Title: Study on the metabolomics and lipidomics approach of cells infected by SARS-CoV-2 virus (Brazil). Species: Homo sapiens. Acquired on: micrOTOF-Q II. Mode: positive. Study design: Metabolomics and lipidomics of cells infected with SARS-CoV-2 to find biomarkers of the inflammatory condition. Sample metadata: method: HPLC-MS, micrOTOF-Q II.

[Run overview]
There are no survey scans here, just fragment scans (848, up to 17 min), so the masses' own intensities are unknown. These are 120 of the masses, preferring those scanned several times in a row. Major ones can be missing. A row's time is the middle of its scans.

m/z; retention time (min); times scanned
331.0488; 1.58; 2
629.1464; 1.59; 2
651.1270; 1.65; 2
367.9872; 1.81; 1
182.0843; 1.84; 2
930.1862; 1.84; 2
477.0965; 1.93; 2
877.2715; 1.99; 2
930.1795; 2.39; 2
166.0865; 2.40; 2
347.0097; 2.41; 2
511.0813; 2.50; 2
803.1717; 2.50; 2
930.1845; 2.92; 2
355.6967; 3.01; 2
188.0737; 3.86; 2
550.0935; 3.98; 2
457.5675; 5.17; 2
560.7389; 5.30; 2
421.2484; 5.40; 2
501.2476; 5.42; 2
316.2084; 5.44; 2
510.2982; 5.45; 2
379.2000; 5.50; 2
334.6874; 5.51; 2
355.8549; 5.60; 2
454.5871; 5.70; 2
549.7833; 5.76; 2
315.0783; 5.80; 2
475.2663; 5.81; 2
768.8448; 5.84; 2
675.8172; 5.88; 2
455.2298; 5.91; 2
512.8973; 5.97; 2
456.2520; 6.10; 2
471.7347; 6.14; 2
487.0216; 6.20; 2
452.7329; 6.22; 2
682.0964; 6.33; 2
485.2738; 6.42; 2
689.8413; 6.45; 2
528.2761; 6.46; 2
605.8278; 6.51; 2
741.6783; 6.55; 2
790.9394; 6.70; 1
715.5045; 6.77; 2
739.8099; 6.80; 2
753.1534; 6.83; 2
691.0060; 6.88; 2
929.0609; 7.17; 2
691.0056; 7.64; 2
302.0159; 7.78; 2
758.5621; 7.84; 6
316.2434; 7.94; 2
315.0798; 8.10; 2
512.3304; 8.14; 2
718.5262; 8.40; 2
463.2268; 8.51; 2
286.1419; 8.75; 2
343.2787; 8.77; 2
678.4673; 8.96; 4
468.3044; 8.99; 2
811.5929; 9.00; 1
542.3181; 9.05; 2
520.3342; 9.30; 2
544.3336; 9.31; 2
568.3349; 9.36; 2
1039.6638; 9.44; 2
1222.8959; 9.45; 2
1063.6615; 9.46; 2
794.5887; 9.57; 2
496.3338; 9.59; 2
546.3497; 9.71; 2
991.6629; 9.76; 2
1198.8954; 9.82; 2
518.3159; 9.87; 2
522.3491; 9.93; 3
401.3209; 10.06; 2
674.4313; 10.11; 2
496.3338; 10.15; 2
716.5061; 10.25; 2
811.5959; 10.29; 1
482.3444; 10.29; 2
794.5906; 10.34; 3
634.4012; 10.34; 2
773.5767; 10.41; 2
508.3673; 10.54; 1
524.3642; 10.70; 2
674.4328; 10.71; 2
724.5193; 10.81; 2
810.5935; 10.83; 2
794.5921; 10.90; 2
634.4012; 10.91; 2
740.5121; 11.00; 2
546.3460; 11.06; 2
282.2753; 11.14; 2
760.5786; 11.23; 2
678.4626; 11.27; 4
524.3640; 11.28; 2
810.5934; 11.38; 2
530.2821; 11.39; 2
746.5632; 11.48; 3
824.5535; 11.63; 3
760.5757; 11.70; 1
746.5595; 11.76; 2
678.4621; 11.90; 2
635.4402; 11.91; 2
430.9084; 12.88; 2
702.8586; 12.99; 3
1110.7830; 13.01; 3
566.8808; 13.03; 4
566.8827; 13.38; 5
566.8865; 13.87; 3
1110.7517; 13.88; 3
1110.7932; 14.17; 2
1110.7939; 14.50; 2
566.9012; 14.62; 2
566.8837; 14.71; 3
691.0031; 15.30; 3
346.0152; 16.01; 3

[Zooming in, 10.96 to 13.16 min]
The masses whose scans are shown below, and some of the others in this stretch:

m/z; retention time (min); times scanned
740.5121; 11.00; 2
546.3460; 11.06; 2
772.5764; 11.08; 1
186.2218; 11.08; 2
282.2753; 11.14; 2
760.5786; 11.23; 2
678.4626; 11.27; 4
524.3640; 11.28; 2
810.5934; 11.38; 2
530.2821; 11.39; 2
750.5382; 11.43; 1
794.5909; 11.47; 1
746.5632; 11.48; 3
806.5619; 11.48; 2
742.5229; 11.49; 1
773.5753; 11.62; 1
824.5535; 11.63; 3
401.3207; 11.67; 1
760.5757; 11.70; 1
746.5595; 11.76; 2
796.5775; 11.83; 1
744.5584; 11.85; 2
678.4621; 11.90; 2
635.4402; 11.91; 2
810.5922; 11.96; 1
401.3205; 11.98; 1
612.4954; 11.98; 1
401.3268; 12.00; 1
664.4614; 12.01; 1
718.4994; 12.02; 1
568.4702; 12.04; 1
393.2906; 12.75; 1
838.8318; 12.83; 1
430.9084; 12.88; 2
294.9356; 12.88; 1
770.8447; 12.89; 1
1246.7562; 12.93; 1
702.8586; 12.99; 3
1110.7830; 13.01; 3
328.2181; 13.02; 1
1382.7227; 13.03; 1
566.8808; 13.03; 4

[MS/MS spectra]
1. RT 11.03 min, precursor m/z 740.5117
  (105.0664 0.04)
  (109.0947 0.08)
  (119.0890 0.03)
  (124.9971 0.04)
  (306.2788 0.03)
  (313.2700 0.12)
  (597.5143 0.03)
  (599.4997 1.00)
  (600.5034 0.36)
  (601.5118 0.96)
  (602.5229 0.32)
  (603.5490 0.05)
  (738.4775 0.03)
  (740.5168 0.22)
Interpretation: The ion is C41H75NO8P+. Class: Glycerophospholipids.
Peaks:
- 313.2700 C19H37O3+
- 599.4997 C39H67O4+
- 740.5168 C41H75NO8P+ precursor

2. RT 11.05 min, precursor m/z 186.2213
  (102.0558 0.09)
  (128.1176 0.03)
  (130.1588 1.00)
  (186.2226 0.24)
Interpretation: The ion is C12H28N+. Class: Organonitrogen compounds.
Peaks:
- 130.1588 C8H20N+ loss of C4H8
- 186.2226 C12H28N+ precursor

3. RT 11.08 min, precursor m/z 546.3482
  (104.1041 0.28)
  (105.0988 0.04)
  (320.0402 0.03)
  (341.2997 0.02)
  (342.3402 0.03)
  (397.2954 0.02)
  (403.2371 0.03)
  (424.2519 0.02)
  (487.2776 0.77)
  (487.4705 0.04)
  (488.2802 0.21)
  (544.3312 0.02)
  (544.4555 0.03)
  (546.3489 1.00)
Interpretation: Probably LPC 18:0, C26H54NO7P, as [M+Na]+. A better scan would help confirm this.
Peaks:
- 487.2776 C23H45NaO7P+ loss of C3H9N
- 546.3489 C26H54NNaO7P+ precursor

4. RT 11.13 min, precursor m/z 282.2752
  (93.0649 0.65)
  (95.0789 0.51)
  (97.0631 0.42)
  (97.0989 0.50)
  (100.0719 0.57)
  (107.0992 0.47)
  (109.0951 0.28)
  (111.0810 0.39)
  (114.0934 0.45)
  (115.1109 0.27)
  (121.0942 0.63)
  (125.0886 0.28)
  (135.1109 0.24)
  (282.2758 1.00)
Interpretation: Ion formula probably C18H36NO+. Some main peaks are unassigned, so the spectrum may be mixed.

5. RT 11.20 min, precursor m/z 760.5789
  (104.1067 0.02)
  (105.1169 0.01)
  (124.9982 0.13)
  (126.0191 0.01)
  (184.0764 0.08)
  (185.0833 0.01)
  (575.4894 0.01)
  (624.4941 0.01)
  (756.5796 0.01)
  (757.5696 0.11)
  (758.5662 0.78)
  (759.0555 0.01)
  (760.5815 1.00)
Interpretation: The ion is C42H83NO8P+.

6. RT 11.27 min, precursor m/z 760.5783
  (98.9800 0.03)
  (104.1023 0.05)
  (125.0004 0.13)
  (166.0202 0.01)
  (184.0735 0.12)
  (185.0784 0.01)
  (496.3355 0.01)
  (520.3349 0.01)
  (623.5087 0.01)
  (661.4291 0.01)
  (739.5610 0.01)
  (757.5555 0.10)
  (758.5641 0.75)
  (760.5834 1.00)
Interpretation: The ion is C42H83NO8P+.

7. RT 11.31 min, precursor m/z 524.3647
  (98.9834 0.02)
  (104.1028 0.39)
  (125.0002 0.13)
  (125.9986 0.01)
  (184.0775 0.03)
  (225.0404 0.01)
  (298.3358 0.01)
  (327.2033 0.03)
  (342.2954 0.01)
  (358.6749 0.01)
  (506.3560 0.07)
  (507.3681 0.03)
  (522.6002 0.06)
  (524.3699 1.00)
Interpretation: The ion is C26H55NO7P+.

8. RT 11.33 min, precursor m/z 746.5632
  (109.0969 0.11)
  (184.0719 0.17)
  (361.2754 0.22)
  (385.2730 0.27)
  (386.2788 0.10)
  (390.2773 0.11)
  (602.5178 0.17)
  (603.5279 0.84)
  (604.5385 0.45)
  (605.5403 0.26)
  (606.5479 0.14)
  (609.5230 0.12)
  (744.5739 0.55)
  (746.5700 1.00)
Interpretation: Ion formula probably C41H81NO8P+. Class: Glycerophospholipids.
Peaks:
- 184.0719 C5H15NO4P+
- 361.2754 C26H35N+•
- 385.2730 C25H37O3+
- 604.5385 C35H75NO4P+
- 746.5700 C41H81NO8P+ precursor

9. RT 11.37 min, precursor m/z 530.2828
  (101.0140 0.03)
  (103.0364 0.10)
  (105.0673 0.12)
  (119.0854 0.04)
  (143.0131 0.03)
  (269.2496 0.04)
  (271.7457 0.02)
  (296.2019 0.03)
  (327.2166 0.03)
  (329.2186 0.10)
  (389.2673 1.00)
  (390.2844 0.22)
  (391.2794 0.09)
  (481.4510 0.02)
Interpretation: Ion formula probably C26H45NO8P+. Class: Glycerophospholipids.
Peaks:
- 389.2673 C24H37O4+
- 391.2794 C24H39O4+

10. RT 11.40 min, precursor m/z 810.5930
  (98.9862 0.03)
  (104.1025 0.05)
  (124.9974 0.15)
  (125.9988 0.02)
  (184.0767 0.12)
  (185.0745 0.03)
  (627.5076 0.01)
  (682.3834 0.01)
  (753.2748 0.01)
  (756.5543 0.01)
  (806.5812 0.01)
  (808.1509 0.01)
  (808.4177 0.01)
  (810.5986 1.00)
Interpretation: The ion is C46H85NO8P+.

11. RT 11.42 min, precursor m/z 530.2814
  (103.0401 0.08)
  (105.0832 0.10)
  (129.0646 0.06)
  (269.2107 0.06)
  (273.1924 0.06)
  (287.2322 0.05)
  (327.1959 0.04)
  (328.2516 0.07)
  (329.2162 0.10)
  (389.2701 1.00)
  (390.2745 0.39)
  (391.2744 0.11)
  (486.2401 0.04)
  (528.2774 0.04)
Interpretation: Ion formula probably C26H45NO8P+.

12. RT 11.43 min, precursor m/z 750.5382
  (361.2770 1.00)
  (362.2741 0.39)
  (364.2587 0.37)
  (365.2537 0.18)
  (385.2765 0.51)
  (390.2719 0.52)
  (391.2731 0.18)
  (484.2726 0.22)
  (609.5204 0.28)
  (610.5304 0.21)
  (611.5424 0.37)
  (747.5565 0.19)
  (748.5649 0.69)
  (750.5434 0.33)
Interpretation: Ion C43H77NO7P+, likely [M+H]+ of C43H76NO7P; structure open. Class: Glycerophospholipids.
Peaks:
- 361.2770 C26H35N+•
- 364.2587 C18H39NO4P+
- 385.2765 C28H35N+•
- 390.2719 C20H41NO4P+
- 609.5204 C41H69O3+
- 610.5304 C37H73NO3P+
- 750.5434 C43H77NO7P+ precursor

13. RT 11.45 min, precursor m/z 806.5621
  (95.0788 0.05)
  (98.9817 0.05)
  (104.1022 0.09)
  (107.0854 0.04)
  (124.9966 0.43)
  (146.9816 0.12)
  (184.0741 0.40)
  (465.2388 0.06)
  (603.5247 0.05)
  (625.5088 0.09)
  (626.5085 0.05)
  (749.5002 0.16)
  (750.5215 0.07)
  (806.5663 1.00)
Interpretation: Ion formula probably C46H81NO8P+. Class: Glycerophospholipids.
Peaks:
- 107.0854 C8H11+
- 465.2388 C25H38O6P+
- 749.5002 C42H72NO8P+•
- 806.5663 C46H81NO8P+ precursor

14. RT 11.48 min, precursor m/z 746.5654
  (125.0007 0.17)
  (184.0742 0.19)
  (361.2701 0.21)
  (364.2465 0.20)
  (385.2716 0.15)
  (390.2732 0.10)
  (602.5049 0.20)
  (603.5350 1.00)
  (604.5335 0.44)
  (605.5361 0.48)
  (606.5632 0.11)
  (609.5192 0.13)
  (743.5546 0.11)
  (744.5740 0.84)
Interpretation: Ion formula probably C41H81NO8P+. Class: Glycerophospholipids.
Peaks:
- 361.2701 C23H37O3+
- 364.2465 C21H34NO4+
- 390.2732 C20H41NO4P+
- 603.5350 C39H71O4+
- 609.5192 C34H74O6P+

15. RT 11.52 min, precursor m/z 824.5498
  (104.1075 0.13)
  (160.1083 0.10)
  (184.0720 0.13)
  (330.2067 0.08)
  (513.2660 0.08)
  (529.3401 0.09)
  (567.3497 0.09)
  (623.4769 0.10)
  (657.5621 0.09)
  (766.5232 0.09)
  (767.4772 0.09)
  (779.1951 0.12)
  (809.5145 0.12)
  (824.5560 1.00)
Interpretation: Tentatively the lipid PC 36:2 (C44H84NO8P, [M+K]+). Another ion of the same compound would help confirm this.
Peaks:
- 104.1075 C5H14NO+
- 529.3401 C27H55KO5P+
- 767.4772 C40H75KNO8P+•
- 824.5560 C44H84KNO8P+ precursor

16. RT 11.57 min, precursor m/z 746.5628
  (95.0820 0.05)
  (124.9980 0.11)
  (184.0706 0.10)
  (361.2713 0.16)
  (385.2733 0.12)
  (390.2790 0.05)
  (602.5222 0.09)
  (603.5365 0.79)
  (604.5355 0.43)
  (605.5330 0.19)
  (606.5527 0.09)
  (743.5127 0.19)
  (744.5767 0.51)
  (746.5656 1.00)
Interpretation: Ion formula probably C41H81NO8P+.

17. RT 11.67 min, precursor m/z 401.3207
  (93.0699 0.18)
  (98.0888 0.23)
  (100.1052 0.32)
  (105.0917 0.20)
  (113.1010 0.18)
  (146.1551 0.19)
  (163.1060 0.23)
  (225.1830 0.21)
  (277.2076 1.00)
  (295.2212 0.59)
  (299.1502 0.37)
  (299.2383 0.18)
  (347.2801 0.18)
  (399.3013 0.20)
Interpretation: Low-mass fragments fit 163.1060 C6H15N2O3+, 105.0917 C5H13O2+, 93.0699 C7H9+. No formula scored well. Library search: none.

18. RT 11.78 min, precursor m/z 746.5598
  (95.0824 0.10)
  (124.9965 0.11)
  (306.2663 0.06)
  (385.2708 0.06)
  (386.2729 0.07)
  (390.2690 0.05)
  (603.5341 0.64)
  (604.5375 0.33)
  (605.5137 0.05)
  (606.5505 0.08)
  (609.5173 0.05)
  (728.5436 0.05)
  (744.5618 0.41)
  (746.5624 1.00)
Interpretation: Ion formula probably C41H81NO8P+. Class: Glycerophospholipids.
Peaks:
- 603.5341 C39H71O4+
- 604.5375 C35H75NO4P+
- 605.5137 C38H69O5+
- 609.5173 C34H74O6P+
- 746.5624 C41H81NO8P+ precursor

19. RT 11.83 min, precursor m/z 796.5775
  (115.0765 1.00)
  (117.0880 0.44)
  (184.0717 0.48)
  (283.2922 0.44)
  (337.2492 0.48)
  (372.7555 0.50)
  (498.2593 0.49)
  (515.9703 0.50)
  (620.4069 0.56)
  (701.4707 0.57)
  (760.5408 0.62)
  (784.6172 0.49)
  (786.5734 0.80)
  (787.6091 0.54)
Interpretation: Ion formula probably C45H83NO8P+.

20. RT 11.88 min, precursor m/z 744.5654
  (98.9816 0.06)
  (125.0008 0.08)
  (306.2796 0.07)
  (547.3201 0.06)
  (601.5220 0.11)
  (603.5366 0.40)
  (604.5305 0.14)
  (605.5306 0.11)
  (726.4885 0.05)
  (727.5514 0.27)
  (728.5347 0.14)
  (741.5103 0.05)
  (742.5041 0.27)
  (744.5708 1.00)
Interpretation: No formula scored well. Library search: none.

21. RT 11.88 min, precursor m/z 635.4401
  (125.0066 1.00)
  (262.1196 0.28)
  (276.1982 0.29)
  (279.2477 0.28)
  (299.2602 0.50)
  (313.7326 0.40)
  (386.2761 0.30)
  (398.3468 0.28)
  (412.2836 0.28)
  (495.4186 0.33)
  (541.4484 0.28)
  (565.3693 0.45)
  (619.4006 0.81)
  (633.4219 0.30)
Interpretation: No formula scored well. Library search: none.

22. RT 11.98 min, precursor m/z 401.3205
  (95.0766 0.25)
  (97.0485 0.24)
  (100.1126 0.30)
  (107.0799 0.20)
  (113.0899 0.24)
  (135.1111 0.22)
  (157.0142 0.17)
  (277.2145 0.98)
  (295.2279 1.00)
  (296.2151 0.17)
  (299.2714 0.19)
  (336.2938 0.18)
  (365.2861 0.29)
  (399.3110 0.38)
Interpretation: Low-mass fragments fit 135.1111 C5H15N2O2+, 107.0799 C3H11N2O2+, 100.1126 C6H14N+. No formula scored well. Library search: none.

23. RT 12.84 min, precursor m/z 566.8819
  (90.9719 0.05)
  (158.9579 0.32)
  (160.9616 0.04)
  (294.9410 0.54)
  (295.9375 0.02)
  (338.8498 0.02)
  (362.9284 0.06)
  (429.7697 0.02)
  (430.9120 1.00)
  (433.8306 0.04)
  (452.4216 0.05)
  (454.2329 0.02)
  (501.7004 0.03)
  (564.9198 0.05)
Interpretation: Likely inorganic or metal-containing ion. A better scan would help confirm this.

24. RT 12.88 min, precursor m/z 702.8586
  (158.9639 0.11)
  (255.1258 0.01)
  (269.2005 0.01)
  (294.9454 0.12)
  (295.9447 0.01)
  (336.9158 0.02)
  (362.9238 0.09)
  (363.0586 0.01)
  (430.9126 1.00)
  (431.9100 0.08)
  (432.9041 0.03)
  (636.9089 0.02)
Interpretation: Likely salt cluster ion.

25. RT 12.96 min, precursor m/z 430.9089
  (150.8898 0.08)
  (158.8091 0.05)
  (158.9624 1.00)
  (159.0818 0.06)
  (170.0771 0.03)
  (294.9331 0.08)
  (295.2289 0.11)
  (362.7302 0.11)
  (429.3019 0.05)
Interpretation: Likely inorganic or metal-containing ion. A better scan would help confirm this.

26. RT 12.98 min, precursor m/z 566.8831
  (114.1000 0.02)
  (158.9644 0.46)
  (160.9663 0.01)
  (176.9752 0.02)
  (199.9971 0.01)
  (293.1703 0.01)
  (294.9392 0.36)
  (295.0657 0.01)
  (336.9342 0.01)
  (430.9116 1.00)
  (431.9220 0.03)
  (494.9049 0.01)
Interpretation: Likely inorganic or metal-containing ion.

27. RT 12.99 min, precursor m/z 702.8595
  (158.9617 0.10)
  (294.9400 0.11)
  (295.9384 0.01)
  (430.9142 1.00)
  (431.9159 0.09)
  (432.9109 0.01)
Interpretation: Likely salt cluster ion.

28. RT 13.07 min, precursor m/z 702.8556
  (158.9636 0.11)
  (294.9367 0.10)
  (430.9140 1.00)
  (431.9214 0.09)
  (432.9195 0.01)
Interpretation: Probably not a sample metabolite as such: salt cluster ion, C10H10O20Na11+.

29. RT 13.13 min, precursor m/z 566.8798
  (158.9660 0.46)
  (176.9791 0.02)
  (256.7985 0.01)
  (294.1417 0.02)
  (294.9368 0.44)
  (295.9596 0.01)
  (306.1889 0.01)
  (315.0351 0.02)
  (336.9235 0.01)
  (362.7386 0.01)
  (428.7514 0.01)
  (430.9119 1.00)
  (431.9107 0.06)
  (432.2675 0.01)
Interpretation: Likely inorganic or metal-containing ion.

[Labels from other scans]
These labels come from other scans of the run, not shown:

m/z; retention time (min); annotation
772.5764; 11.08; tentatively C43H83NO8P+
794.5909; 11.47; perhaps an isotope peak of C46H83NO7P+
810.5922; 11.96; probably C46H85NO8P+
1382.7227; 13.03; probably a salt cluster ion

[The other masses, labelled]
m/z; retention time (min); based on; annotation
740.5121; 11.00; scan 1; C41H75NO8P+
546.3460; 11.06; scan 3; likely LPC 18:0, C26H54NO7P [M+Na]+
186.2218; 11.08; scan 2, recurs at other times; C12H28N+ (perhaps background, or a peak's tail)
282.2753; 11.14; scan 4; tentatively C18H36NO+ (the spectrum may be mixed)
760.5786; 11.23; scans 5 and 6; probably C42H83NO8P+
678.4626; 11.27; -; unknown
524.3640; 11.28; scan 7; probably C26H55NO7P+
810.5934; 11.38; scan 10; probably C46H85NO8P+
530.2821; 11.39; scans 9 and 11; tentatively C26H45NO8P+
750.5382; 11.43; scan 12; probably C43H76NO7P [M+H]+
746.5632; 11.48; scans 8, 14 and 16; tentatively C41H81NO8P+
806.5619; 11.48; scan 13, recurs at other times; tentatively C46H81NO8P+ (perhaps background, or a peak's tail)
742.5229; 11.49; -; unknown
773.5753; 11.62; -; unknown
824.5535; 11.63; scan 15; tentatively PC 36:2, C44H84NO8P [M+K]+
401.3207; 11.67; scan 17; unknown
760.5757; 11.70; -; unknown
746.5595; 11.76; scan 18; tentatively C41H81NO8P+
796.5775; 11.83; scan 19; tentatively C45H83NO8P+
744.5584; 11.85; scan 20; unknown
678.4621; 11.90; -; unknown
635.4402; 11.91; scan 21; unknown
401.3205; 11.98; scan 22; unknown
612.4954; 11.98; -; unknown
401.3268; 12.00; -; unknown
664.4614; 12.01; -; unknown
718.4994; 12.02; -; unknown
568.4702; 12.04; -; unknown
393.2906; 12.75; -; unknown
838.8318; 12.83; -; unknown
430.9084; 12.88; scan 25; probably an inorganic or metal-containing ion
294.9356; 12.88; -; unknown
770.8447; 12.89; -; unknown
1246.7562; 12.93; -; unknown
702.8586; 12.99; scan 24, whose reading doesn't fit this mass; unknown
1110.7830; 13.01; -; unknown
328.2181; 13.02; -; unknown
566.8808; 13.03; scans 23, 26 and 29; probably an inorganic or metal-containing ion